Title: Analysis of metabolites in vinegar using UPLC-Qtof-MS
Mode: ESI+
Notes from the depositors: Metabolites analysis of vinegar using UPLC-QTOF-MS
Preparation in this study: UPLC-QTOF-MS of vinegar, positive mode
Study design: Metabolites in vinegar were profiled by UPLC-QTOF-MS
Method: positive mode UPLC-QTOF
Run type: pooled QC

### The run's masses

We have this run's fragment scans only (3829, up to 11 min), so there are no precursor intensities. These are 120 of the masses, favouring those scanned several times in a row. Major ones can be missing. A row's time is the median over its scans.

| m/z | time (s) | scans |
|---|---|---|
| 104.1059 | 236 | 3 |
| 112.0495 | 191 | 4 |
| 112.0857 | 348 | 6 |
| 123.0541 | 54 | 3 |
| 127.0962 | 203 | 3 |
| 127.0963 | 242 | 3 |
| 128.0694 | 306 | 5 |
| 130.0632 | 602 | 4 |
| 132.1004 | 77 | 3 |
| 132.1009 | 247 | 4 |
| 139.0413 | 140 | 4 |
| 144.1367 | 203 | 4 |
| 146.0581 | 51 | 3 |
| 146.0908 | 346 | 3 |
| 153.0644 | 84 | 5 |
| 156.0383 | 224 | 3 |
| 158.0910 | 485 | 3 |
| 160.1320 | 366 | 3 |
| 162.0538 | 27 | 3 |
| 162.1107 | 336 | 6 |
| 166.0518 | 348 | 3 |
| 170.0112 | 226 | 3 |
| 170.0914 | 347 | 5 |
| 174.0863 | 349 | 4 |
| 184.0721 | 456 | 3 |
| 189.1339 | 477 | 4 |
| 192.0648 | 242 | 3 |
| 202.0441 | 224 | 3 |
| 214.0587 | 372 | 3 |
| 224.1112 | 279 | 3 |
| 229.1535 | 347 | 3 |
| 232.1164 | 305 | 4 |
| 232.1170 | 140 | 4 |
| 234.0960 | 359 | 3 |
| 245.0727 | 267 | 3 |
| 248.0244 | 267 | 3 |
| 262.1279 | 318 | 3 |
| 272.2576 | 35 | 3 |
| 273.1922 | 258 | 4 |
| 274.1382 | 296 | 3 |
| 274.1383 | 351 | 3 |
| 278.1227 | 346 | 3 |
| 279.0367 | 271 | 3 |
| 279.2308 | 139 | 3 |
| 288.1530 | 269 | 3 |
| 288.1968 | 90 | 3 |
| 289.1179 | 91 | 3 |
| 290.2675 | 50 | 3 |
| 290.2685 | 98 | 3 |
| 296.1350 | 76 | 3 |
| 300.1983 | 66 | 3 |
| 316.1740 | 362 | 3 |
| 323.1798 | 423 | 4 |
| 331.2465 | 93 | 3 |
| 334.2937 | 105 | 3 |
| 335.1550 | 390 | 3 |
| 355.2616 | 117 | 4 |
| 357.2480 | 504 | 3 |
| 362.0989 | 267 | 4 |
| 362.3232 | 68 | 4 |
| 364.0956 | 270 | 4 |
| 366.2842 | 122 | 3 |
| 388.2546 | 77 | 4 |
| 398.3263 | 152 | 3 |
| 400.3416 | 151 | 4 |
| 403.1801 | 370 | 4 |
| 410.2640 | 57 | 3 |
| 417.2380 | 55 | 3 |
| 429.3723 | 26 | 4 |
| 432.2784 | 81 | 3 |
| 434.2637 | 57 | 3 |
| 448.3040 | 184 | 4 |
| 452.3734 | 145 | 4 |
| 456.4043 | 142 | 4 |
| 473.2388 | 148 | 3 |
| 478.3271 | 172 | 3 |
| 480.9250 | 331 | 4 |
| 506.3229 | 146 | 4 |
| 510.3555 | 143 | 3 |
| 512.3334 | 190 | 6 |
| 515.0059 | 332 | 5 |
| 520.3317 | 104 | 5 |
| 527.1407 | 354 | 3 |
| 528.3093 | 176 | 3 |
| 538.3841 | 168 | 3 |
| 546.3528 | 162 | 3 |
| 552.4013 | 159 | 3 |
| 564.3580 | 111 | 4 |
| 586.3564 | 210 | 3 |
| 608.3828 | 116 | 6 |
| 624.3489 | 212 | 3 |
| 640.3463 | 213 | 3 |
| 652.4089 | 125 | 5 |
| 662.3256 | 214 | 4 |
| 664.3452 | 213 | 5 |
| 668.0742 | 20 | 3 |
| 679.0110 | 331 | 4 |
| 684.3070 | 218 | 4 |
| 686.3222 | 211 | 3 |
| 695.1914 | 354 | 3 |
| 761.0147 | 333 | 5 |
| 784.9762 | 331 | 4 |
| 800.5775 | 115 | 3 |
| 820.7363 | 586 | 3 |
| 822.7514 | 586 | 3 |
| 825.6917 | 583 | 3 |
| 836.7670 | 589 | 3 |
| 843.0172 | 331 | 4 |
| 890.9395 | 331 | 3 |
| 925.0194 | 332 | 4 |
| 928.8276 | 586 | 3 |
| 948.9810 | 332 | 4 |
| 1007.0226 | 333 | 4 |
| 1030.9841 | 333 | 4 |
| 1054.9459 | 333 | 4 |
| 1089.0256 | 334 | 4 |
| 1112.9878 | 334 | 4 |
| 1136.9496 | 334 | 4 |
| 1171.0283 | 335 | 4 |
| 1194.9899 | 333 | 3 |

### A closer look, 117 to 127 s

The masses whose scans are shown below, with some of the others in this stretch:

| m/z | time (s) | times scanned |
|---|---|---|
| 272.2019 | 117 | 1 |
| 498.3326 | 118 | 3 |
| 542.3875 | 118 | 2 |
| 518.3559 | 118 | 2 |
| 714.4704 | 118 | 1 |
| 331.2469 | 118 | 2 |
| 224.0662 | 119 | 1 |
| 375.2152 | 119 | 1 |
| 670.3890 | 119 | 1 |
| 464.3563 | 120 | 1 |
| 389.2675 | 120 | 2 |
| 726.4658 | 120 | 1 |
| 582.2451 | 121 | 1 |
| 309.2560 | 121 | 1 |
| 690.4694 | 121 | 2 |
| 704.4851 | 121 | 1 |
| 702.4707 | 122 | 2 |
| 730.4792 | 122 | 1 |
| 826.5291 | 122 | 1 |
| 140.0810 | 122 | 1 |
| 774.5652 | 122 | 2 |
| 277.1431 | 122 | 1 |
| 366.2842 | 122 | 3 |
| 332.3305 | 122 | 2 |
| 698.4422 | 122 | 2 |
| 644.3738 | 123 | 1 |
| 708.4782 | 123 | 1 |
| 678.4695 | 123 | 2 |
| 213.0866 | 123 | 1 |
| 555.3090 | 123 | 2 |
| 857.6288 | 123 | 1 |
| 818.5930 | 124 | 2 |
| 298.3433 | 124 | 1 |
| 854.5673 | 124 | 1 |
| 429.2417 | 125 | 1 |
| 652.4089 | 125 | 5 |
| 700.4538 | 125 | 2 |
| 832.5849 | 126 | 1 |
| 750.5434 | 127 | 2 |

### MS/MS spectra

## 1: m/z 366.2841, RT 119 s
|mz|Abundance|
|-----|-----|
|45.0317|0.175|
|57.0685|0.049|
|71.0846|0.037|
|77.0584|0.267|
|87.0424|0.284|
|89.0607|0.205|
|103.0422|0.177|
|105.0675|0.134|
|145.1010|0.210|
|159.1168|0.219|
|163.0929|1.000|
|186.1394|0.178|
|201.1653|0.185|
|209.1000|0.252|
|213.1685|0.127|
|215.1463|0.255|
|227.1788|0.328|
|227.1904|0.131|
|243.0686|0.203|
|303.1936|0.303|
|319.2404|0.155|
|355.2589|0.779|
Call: Fragments with one fitting formula: 145.1010 C11H13+, 89.0607 C4H9O2+, 87.0424 C4H7O2+, 77.0584 C3H9O2+, 45.0317 C2H5O+. Commonly read as 89.0607 (polyethylene glycol unit), though other structures fit.

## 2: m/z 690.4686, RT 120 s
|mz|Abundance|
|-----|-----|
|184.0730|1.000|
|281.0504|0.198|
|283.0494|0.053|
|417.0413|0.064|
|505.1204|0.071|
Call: Likely the lipid PS 30:0 (C36H70NO10P, [M+H-H2O]+). Confidence 0.81.
Annotated peaks:
  283.0494 C16H12O3P+

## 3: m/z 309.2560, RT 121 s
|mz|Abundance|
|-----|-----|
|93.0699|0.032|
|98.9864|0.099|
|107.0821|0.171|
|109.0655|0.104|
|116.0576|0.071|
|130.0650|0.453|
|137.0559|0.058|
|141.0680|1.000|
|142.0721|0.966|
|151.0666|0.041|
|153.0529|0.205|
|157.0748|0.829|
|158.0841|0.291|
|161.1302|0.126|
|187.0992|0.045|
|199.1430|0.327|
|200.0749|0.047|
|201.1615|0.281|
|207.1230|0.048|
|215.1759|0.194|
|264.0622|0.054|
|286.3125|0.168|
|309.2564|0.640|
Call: Composition C23H33+; not identified further. May be an in-source fragment. Much of the strong signal is not assigned to this ion.

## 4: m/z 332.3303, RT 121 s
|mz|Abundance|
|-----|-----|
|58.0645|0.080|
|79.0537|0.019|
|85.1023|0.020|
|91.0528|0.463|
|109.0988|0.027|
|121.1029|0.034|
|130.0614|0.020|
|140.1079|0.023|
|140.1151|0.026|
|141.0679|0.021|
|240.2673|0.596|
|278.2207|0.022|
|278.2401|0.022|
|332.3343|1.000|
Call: Candidate ion formulas, none certain: C23H42N+, score 0.73. If C23H42N+: peaks explained: 240.2673 C16H34N+, 91.0528 C7H7+, 58.0645 C3H8N+.

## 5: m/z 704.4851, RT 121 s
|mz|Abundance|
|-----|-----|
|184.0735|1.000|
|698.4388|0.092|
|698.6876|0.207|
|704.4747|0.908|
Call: Best ion formula, uncertain: C37H71NO9P+. Confidence 0.65.

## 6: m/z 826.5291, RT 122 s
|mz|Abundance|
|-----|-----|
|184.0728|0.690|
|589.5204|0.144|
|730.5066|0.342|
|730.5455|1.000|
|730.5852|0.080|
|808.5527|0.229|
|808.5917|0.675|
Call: phosphatidylcholine; PC 40:10; C48H76NO8P; [M+H]+.
Annotated peaks:
  589.5204 C38H69O4+

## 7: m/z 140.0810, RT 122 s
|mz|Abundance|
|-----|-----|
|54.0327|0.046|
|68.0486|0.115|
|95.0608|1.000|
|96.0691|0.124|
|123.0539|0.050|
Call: Composition C6H10N3O+; not identified further. Confidence 0.90.
Annotated peaks:
  54.0327 C3H4N+ (loss of C3H6N2O)
  68.0486 C4H6N+ (loss of C2H4N2O)
  95.0608 C5H7N2+ (loss of CH3NO)
  123.0539 C6H7N2O+ (loss of NH3)

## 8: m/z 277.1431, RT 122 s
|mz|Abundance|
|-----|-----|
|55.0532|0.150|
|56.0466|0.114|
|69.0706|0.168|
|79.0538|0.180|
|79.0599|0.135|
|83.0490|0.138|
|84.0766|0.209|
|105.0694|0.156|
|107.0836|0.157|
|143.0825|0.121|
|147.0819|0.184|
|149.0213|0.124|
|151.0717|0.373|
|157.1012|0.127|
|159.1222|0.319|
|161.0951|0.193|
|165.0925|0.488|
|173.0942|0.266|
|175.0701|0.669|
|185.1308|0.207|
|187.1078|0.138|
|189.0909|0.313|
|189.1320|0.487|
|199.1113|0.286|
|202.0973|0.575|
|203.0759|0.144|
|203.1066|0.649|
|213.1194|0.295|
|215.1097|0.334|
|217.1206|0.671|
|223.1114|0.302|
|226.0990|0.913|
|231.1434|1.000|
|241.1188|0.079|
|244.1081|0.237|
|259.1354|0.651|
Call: Best ion formula, uncertain: C16H21O4+. Confidence 0.90.
Annotated peaks:
  55.0532 C4H7+
  69.0706 C5H9+
  79.0538 C6H7+
  83.0490 C5H7O+
  105.0694 C8H9+
  107.0836 C8H11+
  149.0213 C8H5O3+
  157.1012 C12H13+
  161.0951 C11H13O+
  173.0942 C12H13O+
  185.1308 C14H17+ (loss of C2H4O4)
  189.0909 C12H13O2+ (loss of C4H8O2)
  199.1113 C14H15O+ (loss of C2H6O3)
  203.1066 C13H15O2+ (loss of C3H6O2)
  217.1206 C14H17O2+ (loss of C2H4O2)
  223.1114 C16H15O+ (loss of 3 H2O)
  241.1188 C16H17O2+ (loss of 2 H2O)

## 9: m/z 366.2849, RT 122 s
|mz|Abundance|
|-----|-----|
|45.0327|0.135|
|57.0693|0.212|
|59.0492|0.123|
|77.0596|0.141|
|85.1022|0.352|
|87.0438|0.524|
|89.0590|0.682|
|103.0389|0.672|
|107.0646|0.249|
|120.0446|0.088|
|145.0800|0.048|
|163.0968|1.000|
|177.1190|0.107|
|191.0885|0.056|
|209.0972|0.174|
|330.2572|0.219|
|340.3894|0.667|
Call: Candidate ion formulas, none certain: C18H40NO6+, score 0.23. Fragments with one fitting formula: 89.0590 C4H9O2+, 87.0438 C4H7O2+, 85.1022 C6H13+, 77.0596 C3H9O2+, 59.0492 C3H7O+, 57.0693 C4H9+, 45.0327 C2H5O+. Commonly read as 89.0590 (polyethylene glycol unit), though other structures fit.

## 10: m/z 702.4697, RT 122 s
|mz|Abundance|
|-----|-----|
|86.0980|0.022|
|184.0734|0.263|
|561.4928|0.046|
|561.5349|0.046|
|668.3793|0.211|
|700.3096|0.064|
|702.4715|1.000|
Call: Tentatively the lipid PS O-31:3 (C37H68NO9P, [M+H]+).

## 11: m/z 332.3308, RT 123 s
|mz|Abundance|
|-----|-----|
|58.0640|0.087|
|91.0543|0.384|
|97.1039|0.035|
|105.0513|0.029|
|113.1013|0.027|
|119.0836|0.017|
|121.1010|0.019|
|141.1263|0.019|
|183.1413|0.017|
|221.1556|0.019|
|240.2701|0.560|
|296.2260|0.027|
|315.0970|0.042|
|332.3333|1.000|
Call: [M]+ of C23H42N: Benzyl-dimethyl-tetradecylammonium, CCCCCCCCCCCCCC[N+](C)(C)Cc1ccccc1, or an isomer much like it. Confidence 0.93. Class: Benzene and substituted derivatives.
Annotated peaks:
  58.0640 C3H8N+
  91.0543 C7H7+
  240.2701 C16H34N+ (loss of C7H8)
  332.3333 C23H42N+ (precursor)

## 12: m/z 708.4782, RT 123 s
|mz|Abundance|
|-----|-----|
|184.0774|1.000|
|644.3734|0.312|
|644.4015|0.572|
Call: Best ion formula, uncertain: C36H71NO10P+. Another ion of the same compound would help confirm this.

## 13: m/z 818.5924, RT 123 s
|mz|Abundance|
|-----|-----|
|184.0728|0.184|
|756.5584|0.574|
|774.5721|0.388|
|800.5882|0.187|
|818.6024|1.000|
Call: Best ion formula, uncertain: C44H85NO10P+. A better scan would help confirm this.

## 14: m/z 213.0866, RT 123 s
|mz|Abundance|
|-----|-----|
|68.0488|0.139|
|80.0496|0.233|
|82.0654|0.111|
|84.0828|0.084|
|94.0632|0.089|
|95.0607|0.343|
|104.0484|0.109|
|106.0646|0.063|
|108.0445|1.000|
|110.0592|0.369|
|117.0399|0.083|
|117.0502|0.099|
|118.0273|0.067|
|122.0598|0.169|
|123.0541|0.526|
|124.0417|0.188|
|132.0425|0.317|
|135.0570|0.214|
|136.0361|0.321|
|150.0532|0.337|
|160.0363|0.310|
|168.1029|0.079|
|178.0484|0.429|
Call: Likely formula C9H12N2O4 ([M+H]+, ion C9H13N2O4+). Confidence 0.70.
Annotated peaks:
  68.0488 C4H6N+
  80.0496 C5H6N+
  82.0654 C5H8N+
  94.0632 C6H8N+
  95.0607 C5H7N2+
  104.0484 C7H6N+
  106.0646 C7H8N+
  108.0445 C6H6NO+
  110.0592 C6H8NO+
  118.0273 C7H4NO+
  122.0598 C7H8NO+ (loss of C2H5NO3)
  123.0541 C6H7N2O+ (loss of C3H6O3)
  132.0425 C8H6NO+
  150.0532 C8H8NO2+ (loss of CH5NO2)
  178.0484 C9H8NO3+ (loss of H2O + NH3)

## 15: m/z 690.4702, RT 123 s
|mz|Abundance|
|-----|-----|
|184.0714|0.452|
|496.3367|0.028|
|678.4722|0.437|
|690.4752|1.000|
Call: Likely the lipid PS O-30:2 (C36H68NO9P, [M+H]+). Confidence 0.75.
Annotated peaks:
  184.0714 C5H15NO4P+
  496.3367 C24H51NO7P+
  690.4752 C36H69NO9P+ (precursor)

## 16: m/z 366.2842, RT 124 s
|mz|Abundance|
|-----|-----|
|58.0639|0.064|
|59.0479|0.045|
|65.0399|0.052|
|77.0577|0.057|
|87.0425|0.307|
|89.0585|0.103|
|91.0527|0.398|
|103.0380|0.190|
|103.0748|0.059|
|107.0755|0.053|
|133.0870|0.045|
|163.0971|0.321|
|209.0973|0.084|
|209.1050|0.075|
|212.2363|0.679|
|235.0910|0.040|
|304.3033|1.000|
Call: Fragments with one fitting formula: 103.0380 C4H7O3+, 89.0585 C4H9O2+, 87.0425 C4H7O2+, 77.0577 C3H9O2+, 65.0399 C5H5+, 58.0639 C3H8N+.

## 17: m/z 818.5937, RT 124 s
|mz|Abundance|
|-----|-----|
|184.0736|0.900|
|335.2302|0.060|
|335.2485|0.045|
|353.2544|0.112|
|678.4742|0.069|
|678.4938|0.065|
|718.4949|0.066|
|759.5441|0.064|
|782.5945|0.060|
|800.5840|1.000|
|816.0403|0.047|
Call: Likely formula C44H84NO10P ([M+H]+, ion C44H85NO10P+). Confidence 0.79. Class: Glycerophospholipids.
Annotated peaks:
  335.2302 C17H36O4P+
  678.4742 C35H69NO9P+
  718.4949 C38H73NO9P+
  759.5441 C42H80O9P+ (loss of C2H5NO)
  800.5840 C44H83NO9P+ (loss of H2O)

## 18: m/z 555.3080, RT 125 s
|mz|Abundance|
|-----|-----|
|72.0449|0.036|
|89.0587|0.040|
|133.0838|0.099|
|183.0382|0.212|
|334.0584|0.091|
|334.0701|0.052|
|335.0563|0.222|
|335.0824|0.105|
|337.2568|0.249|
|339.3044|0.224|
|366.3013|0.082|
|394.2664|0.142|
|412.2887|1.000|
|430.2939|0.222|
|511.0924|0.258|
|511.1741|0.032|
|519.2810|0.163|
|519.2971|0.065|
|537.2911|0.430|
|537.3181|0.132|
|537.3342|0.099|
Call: Best ion formula, uncertain: C28H47N2O7S+. Confidence 0.55.
Annotated peaks:
  183.0382 C7H7N2O4+
  412.2887 C23H42NO3S+
  519.2810 C28H43N2O5S+ (loss of 2 H2O)
  537.2911 C28H45N2O6S+ (loss of H2O)

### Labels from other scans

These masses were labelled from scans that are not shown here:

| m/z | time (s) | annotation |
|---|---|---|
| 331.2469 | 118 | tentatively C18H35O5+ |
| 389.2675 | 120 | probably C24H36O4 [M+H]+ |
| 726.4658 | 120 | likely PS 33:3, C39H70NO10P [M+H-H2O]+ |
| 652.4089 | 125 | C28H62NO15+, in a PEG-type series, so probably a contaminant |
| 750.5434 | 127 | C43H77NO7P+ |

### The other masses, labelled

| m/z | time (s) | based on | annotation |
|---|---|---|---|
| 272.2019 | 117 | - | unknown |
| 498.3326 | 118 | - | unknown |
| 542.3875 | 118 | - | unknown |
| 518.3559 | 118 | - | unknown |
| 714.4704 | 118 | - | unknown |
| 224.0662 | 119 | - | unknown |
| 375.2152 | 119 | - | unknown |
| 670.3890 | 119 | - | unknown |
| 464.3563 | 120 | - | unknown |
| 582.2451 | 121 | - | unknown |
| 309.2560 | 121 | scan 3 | probably C23H33+ (the spectrum may be mixed) |
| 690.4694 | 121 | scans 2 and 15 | likely PS 30:0, C36H70NO10P [M+H-H2O]+ |
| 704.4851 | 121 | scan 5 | tentatively C37H71NO9P+ |
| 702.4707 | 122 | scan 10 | tentatively PS O-31:3, C37H68NO9P [M+H]+ |
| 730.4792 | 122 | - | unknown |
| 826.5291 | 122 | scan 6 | PC 40:10, C48H76NO8P [M+H]+ |
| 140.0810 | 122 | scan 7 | C6H10N3O+ |
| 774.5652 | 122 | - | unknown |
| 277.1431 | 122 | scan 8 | tentatively C16H21O4+ |
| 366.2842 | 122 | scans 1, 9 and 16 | unknown |
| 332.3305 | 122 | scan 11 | Benzyl-dimethyl-tetradecylammonium or an isomer, C23H42N [M]+, usually a lab contaminant |
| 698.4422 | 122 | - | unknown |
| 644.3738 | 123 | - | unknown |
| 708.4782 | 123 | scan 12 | tentatively C36H71NO10P+ |
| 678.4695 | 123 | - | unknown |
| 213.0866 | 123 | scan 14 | probably C9H12N2O4 [M+H]+ |
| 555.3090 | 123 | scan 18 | tentatively C28H47N2O7S+ |
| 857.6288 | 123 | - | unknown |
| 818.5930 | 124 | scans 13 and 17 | probably C44H84NO10P [M+H]+ |
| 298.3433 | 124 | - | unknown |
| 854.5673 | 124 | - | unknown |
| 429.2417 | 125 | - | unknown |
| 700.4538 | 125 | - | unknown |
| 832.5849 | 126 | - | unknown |